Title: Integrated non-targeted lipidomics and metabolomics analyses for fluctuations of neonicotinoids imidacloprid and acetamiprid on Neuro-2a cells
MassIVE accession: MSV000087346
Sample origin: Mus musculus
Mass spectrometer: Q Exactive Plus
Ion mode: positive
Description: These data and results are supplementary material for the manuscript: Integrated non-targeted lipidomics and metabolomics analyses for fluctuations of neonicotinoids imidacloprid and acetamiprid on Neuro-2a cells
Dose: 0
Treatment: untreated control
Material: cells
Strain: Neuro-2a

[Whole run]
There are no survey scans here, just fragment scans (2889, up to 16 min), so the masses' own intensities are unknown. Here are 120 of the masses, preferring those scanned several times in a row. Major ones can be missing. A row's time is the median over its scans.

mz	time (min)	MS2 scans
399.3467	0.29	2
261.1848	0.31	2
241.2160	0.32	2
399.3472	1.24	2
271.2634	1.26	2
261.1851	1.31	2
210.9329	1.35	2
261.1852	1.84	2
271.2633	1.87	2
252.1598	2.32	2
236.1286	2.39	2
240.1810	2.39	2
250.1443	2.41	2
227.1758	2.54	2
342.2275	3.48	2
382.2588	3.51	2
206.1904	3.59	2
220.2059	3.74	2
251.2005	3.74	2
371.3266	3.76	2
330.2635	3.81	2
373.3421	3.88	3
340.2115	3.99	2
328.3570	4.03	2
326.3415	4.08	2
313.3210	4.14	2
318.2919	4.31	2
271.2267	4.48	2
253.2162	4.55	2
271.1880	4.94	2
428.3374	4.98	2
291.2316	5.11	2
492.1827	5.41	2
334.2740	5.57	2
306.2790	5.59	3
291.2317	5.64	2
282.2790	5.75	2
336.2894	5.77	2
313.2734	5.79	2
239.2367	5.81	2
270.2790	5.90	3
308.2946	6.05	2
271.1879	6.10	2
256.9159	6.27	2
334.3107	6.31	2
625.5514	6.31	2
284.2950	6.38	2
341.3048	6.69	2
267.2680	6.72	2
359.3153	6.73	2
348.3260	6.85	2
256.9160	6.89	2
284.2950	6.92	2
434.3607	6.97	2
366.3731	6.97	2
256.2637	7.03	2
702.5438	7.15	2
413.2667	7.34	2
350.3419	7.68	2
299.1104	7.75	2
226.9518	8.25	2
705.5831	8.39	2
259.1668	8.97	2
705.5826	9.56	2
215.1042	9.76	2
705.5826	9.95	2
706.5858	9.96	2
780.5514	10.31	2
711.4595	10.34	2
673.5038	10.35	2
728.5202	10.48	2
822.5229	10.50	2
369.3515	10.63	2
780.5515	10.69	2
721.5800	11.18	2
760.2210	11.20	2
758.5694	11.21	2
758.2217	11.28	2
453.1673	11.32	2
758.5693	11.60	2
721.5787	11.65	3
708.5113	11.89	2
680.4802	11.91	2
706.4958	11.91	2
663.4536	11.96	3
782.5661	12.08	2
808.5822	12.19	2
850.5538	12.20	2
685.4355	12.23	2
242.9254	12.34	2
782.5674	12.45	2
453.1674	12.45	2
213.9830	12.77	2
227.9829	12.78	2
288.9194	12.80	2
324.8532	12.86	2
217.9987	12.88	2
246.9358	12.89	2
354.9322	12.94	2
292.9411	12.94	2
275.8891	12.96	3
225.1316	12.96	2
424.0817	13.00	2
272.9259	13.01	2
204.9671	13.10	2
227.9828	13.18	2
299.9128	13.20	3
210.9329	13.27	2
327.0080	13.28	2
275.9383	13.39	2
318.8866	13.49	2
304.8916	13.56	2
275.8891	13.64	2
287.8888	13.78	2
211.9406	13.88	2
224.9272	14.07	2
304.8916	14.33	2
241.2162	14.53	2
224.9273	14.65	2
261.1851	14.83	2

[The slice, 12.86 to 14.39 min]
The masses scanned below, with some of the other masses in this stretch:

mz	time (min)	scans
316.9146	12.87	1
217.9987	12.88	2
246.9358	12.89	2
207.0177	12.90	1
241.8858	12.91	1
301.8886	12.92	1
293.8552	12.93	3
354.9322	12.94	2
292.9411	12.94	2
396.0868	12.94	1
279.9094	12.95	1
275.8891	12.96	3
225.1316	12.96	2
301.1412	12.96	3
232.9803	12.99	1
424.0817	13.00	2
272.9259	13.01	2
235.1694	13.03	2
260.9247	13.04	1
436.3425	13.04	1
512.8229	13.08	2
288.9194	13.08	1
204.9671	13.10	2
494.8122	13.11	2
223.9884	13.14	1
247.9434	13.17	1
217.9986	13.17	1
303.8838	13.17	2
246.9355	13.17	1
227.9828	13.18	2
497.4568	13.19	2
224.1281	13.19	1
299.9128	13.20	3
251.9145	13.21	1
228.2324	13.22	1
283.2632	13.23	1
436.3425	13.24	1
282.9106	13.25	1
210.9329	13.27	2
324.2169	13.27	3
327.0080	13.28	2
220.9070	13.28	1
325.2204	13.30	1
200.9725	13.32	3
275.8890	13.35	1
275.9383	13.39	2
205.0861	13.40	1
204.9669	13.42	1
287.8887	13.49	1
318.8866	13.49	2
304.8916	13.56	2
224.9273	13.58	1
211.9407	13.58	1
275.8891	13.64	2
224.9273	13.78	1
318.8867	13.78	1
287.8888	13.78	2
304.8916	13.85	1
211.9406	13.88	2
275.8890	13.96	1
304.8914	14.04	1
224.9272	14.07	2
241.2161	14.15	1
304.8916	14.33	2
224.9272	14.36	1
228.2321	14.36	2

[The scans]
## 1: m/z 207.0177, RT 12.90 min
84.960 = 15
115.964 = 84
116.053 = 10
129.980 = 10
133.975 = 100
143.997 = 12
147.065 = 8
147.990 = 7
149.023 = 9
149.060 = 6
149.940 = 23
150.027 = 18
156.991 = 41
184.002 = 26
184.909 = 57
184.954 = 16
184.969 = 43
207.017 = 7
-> Likely inorganic or metal-containing ion.

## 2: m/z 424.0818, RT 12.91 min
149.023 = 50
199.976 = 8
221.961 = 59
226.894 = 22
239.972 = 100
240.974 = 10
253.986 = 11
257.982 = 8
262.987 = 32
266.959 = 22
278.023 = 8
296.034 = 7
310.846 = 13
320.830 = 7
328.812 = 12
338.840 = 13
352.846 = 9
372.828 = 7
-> Likely inorganic or metal-containing ion.

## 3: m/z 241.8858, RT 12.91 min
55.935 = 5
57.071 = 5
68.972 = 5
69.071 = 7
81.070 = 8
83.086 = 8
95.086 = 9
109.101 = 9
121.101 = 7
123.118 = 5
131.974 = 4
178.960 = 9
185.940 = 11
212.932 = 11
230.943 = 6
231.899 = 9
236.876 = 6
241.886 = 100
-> Not annotated.

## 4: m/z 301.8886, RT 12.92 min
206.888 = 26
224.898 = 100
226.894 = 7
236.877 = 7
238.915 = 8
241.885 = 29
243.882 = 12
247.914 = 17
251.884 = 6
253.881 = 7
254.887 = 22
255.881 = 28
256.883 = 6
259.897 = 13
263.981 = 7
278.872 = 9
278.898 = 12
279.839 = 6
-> Likely inorganic or metal-containing ion.

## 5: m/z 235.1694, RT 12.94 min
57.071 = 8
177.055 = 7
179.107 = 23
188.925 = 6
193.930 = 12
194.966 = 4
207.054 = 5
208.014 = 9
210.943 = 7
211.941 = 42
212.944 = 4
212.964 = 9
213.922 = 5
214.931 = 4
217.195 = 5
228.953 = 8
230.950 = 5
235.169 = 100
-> Composition C15H23O2+; not identified further. This scan alone may not settle the call.

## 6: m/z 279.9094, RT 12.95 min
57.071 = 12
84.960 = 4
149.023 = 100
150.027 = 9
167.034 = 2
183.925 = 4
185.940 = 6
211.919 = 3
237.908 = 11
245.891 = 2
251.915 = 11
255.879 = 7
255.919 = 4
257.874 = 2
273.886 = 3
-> Likely inorganic or metal-containing ion.

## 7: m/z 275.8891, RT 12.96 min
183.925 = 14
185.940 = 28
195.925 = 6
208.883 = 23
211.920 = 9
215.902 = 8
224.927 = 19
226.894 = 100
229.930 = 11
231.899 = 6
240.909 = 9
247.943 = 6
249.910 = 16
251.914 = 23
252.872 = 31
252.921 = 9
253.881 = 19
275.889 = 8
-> Likely inorganic or metal-containing ion.

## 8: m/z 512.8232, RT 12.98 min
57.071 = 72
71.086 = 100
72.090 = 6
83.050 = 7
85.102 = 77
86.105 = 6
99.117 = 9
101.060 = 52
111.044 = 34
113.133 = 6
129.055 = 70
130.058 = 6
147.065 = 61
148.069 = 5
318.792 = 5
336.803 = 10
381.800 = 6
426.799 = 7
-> Low-mass fragments fit 129.055 C6H9O3+, 113.133 C8H17+, 111.044 C6H7O2+, 101.060 C5H9O2+, 99.117 C7H15+, 85.102 C6H13+, 83.050 C5H7O+, 71.086 C5H11+.

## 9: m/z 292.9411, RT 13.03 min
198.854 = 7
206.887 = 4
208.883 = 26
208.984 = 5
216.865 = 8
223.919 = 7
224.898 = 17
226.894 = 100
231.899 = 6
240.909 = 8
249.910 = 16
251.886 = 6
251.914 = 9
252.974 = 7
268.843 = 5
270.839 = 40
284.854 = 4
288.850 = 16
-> Likely inorganic or metal-containing ion.

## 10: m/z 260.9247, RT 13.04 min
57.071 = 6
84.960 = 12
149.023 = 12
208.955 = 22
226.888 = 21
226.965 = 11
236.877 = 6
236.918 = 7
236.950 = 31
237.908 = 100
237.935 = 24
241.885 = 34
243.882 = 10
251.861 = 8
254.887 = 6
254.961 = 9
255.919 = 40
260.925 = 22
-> Likely inorganic or metal-containing ion.

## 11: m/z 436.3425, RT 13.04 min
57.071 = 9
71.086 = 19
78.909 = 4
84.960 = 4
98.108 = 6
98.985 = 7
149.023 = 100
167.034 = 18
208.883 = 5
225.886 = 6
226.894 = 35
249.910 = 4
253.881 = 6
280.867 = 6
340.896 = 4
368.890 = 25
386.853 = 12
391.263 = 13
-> [M+NH4]+ of C26H42O4; a weak lead is Diisononyl phthalate, CC(C)CCCCCCOC(=O)c1ccccc1C(=O)OCCCCCCC(C)C or something close to it.
Chance of each structure for C26H42O4 [M+NH4]+: Diisononyl phthalate, CC(C)CCCCCCOC(=O)c1ccccc1C(=O)OCCCCCCC(C)C (0.36); Dinonyl phthalate, CCCCCCCCCOC(=O)c1ccccc1C(=O)OCCCCCCCCC (0.07); Octyl decyl phthalate, CCCCCCCCCCOC(=O)c1ccccc1C(=O)OCCCCCCCC (0.04); 2-(11-methylheptadecoxycarbonyl)benzoic acid, CCCCCCC(C)CCCCCCCCCCOC(=O)c1ccccc1C(=O)O (0.03); something else (0.50)
Assigned peaks: 57.071 C4H9+; 71.086 C5H11+; 149.023 C8H5O3+; 167.034 C8H7O4+

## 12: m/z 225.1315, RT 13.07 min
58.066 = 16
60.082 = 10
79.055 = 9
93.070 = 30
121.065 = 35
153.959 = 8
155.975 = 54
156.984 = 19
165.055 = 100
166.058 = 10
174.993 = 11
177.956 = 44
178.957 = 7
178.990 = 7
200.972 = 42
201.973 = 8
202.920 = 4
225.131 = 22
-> Best ion formula, uncertain: C12H18NO3+. What was isolated is the M+1 isotope of that ion.

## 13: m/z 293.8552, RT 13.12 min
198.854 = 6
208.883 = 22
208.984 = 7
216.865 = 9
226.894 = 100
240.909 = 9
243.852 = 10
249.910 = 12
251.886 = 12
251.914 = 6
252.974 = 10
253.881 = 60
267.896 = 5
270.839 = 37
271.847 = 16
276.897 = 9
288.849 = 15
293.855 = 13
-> Likely inorganic or metal-containing ion.

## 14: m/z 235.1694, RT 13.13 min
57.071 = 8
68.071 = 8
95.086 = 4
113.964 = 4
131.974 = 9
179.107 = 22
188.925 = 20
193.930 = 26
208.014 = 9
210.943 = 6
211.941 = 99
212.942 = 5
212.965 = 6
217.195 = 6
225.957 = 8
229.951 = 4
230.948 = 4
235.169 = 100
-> Best ion formula, uncertain: C15H23O2+. The call may need more than this one scan. Some main peaks are unassigned, so the spectrum may be mixed.

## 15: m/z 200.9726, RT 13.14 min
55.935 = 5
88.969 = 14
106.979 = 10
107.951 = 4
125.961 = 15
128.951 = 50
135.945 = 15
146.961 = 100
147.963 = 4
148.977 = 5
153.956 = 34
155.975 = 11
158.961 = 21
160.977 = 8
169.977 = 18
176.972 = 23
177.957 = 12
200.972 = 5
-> Likely inorganic or metal-containing ion.

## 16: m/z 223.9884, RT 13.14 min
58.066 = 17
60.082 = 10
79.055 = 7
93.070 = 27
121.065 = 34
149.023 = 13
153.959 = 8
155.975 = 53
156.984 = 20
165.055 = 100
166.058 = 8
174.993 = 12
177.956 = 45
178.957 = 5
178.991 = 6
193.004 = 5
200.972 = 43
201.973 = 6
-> Likely inorganic or metal-containing ion. This scan alone may not settle the call.

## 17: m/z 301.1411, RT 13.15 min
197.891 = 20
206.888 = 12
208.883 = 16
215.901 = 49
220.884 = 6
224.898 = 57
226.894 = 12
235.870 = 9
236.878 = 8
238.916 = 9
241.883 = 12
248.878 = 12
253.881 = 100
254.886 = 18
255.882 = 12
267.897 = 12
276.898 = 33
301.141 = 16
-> Best ion formula, uncertain: C16H22NaO4+. This ion alone may not settle the call. Some main peaks are unassigned, so the spectrum may be mixed.

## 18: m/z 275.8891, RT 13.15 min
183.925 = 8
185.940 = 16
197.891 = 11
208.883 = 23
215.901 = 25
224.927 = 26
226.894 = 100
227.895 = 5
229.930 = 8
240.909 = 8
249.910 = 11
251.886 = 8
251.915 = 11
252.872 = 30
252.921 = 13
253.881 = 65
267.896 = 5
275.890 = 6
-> Likely inorganic or metal-containing ion.

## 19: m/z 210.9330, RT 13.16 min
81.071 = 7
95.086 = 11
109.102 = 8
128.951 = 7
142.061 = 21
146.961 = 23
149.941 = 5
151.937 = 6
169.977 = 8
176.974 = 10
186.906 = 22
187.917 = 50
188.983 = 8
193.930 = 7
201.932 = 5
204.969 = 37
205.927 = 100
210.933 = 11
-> Likely inorganic or metal-containing ion.

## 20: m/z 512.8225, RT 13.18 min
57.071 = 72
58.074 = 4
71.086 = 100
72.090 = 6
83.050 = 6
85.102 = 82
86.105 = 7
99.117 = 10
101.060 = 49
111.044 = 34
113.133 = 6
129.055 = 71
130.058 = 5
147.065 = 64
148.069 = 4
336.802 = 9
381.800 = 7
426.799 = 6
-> Low-mass fragments fit 129.055 C6H9O3+, 113.133 C8H17+, 111.044 C6H7O2+, 101.060 C5H9O2+, 99.117 C7H15+, 85.102 C6H13+, 83.050 C5H7O+, 71.086 C5H11+, 57.071 C4H9+.

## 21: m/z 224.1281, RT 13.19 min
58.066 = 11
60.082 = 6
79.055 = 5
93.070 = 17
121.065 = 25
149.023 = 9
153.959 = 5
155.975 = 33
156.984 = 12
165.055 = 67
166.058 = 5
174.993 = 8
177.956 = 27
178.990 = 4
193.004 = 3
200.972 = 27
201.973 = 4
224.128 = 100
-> Best ion formula, uncertain: C12H18NO3+.
Assigned peaks: 58.066 C3H8N+; 60.082 C3H10N+; 79.055 C6H7+; 93.070 C7H9+; 121.065 C8H9O+; 165.055 C9H9O3+ (loss of C3H9N); 224.128 C12H18NO3+ precursor

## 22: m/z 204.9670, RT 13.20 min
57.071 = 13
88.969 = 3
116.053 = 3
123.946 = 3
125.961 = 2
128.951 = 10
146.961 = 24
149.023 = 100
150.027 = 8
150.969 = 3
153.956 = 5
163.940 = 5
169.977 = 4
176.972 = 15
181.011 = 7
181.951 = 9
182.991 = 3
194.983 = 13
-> Likely inorganic or metal-containing ion.

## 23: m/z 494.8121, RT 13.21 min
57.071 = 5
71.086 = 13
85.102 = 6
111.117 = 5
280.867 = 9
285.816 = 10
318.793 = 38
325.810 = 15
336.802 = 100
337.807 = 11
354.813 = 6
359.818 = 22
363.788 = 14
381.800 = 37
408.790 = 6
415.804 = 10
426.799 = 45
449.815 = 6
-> Likely inorganic or metal-containing ion.

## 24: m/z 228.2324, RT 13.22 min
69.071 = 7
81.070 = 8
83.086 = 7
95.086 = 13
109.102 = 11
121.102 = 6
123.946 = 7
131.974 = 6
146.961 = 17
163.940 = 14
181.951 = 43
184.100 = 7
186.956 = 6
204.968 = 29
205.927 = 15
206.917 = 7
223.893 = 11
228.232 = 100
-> Best ion formula, uncertain: C14H30NO+. Some main peaks are unassigned, so the spectrum may be mixed.

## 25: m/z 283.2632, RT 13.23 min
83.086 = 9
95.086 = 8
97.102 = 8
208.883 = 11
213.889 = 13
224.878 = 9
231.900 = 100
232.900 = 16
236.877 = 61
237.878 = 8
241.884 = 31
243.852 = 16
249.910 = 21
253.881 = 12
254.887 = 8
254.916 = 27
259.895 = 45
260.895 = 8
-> Best ion formula, uncertain: C18H35O2+. Some main peaks are unassigned, so the spectrum may be mixed.

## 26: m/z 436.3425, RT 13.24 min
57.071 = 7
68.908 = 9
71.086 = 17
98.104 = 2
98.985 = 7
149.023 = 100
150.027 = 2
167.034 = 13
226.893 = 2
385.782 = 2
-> C26H46NO4+; most likely C26H42O4 as [M+NH4]+. No structure assigned.
Chance of each structure for C26H42O4 [M+NH4]+: Dinonyl phthalate, CCCCCCCCCOC(=O)c1ccccc1C(=O)OCCCCCCCCC (0.11); Octyl decyl phthalate, CCCCCCCCCCOC(=O)c1ccccc1C(=O)OCCCCCCCC (0.05); 1-O-heptyl 2-O-undecyl benzene-1,2-dicarboxylate, CCCCCCCCCCCOC(=O)c1ccccc1C(=O)OCCCCCCC (0.04); bis(2-ethylheptyl) benzene-1,2-dicarboxylate, CCCCCC(CC)COC(=O)c1ccccc1C(=O)OCC(CC)CCCCC (0.03); something else (0.77)
Assigned peaks: 57.071 C4H9+; 71.086 C5H11+; 149.023 C8H5O3+; 167.034 C8H7O4+

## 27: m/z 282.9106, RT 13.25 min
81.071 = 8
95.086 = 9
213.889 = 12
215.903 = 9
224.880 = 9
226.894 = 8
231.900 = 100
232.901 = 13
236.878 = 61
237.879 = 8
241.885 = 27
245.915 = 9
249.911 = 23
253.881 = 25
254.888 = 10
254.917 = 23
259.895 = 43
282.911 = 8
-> Likely inorganic or metal-containing ion.

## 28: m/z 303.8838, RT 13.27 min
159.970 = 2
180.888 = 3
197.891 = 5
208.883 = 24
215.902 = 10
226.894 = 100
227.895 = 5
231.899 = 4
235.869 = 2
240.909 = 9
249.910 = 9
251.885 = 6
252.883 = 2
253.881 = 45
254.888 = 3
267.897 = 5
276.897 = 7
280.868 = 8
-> Likely inorganic or metal-containing ion.

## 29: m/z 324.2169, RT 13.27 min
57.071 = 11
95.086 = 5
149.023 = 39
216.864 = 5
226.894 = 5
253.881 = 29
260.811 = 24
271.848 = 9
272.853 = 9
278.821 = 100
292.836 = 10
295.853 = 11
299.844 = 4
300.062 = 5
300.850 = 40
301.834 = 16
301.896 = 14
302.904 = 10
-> C18H30NO4+; most likely C18H26O4 as [M+NH4]+. No structure assigned. Some main peaks are unassigned, so the spectrum may be mixed.

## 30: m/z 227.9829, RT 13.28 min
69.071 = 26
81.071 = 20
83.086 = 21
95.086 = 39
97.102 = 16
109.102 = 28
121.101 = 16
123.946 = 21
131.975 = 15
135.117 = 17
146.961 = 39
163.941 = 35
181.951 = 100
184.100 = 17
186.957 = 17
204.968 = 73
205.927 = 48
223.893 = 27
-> Likely iron adduct ion: FeC7H7N3ONa+.

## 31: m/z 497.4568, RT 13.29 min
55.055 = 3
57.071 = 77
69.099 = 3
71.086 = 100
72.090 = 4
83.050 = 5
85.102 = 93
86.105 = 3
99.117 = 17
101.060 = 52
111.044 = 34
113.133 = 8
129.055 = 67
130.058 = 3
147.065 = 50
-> Low-mass fragments fit 129.055 C6H9O3+, 113.133 C8H17+, 111.044 C6H7O2+, 101.060 C5H9O2+, 99.117 C7H15+, 85.102 C6H13+, 83.050 C5H7O+, 71.086 C5H11+.

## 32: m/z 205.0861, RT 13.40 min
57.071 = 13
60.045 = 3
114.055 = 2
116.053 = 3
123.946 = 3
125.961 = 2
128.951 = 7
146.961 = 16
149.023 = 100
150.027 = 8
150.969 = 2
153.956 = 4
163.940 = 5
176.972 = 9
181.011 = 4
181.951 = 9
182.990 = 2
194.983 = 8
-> Composition C12H13O3+; not identified further.
Chance of each structure for C12H14O4 [M+H-H2O]+: Diethyl phthalate, CCOC(=O)c1ccccc1C(=O)OCC (0.22); Monobutyl phthalate, CCCCOC(=O)c1ccccc1C(=O)O (0.11); something else (0.67)
Assigned peaks: 57.071 C4H9+; 149.023 C8H5O3+ (loss of C4H8)

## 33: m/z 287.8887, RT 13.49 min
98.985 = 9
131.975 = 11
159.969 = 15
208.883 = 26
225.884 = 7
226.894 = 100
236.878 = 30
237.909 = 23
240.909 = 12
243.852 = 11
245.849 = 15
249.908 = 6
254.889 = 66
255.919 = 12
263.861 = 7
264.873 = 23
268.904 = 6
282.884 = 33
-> Likely inorganic or metal-containing ion.

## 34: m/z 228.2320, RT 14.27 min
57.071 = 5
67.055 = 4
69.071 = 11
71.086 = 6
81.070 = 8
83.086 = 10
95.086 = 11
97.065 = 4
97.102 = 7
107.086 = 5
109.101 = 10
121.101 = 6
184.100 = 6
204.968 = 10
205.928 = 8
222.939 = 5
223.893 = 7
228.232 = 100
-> Composition C14H30NO+; not identified further.
Assigned peaks: 57.071 C4H9+; 67.055 C5H7+; 69.071 C5H9+; 71.086 C5H11+; 81.070 C6H9+; 83.086 C6H11+; 95.086 C7H11+; 97.065 C6H9O+; 97.102 C7H13+; 107.086 C8H11+; 109.101 C8H13+; 121.101 C9H13+; 228.232 C14H30NO+ precursor

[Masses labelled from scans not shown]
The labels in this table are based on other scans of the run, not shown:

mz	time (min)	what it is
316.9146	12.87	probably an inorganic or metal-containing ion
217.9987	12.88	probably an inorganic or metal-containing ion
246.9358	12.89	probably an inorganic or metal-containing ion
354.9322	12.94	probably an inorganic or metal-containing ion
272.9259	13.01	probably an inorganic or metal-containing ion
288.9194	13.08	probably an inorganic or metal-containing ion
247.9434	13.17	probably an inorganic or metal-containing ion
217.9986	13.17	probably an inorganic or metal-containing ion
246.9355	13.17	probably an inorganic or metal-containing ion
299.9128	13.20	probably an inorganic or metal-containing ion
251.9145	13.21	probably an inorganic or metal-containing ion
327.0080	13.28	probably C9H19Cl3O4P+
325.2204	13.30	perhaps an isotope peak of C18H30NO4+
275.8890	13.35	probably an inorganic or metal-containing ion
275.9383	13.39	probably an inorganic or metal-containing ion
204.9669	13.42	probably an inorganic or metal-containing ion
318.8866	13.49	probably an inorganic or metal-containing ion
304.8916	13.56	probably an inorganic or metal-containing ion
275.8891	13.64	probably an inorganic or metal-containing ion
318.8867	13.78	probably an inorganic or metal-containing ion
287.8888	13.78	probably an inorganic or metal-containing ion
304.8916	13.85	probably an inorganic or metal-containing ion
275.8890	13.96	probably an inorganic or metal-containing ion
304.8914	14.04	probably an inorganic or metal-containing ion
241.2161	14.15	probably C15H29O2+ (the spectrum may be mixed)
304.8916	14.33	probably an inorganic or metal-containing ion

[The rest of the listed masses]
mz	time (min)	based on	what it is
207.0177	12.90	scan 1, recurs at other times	probably an inorganic or metal-containing ion (perhaps background, or a peak's tail)
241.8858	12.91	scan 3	not assigned
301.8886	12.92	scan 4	probably an inorganic or metal-containing ion
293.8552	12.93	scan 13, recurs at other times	probably an inorganic or metal-containing ion (perhaps background, or a peak's tail)
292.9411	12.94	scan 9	probably an inorganic or metal-containing ion
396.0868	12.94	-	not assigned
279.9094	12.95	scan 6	probably an inorganic or metal-containing ion
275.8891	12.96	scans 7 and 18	probably an inorganic or metal-containing ion
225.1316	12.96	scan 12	perhaps an isotope peak of C12H18NO3+
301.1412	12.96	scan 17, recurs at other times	tentatively C16H22NaO4+ (the spectrum may be mixed) (perhaps background, or a peak's tail)
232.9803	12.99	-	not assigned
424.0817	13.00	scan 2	probably an inorganic or metal-containing ion
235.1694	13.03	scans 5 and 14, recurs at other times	probably C15H23O2+ (perhaps background, or a peak's tail)
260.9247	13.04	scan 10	probably an inorganic or metal-containing ion
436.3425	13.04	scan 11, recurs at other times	tentatively Diisononyl phthalate or an isomer, C26H42O4 [M+NH4]+, usually a lab contaminant (perhaps background, or a peak's tail)
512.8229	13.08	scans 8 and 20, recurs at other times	not assigned (perhaps background, or a peak's tail)
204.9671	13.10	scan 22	probably an inorganic or metal-containing ion
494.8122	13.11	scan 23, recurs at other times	probably an inorganic or metal-containing ion (perhaps background, or a peak's tail)
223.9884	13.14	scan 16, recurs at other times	probably an inorganic or metal-containing ion (perhaps background, or a peak's tail)
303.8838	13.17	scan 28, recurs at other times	probably an inorganic or metal-containing ion (perhaps background, or a peak's tail)
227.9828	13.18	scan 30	probably an iron adduct ion
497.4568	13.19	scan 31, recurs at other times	not assigned (perhaps background, or a peak's tail)
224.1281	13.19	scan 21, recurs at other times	tentatively C12H18NO3+ (perhaps background, or a peak's tail)
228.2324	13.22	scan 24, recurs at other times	tentatively C14H30NO+ (the spectrum may be mixed) (perhaps background, or a peak's tail)
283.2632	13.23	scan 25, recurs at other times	tentatively C18H35O2+ (the spectrum may be mixed) (perhaps background, or a peak's tail)
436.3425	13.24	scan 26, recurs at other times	probably C26H42O4 [M+NH4]+ (perhaps background, or a peak's tail)
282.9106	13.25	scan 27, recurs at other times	probably an inorganic or metal-containing ion (perhaps background, or a peak's tail)
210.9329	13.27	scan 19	probably an inorganic or metal-containing ion
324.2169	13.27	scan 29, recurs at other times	probably C18H26O4 [M+NH4]+ (the spectrum may be mixed) (perhaps background, or a peak's tail)
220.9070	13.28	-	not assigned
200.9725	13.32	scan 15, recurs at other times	probably an inorganic or metal-containing ion (perhaps background, or a peak's tail)
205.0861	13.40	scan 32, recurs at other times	C12H13O3+ (perhaps background, or a peak's tail)
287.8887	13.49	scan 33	probably an inorganic or metal-containing ion
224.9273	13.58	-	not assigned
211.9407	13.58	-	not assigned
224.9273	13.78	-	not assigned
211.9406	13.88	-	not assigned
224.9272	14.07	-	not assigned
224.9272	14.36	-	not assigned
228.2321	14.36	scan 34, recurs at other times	C14H30NO+ (perhaps background, or a peak's tail)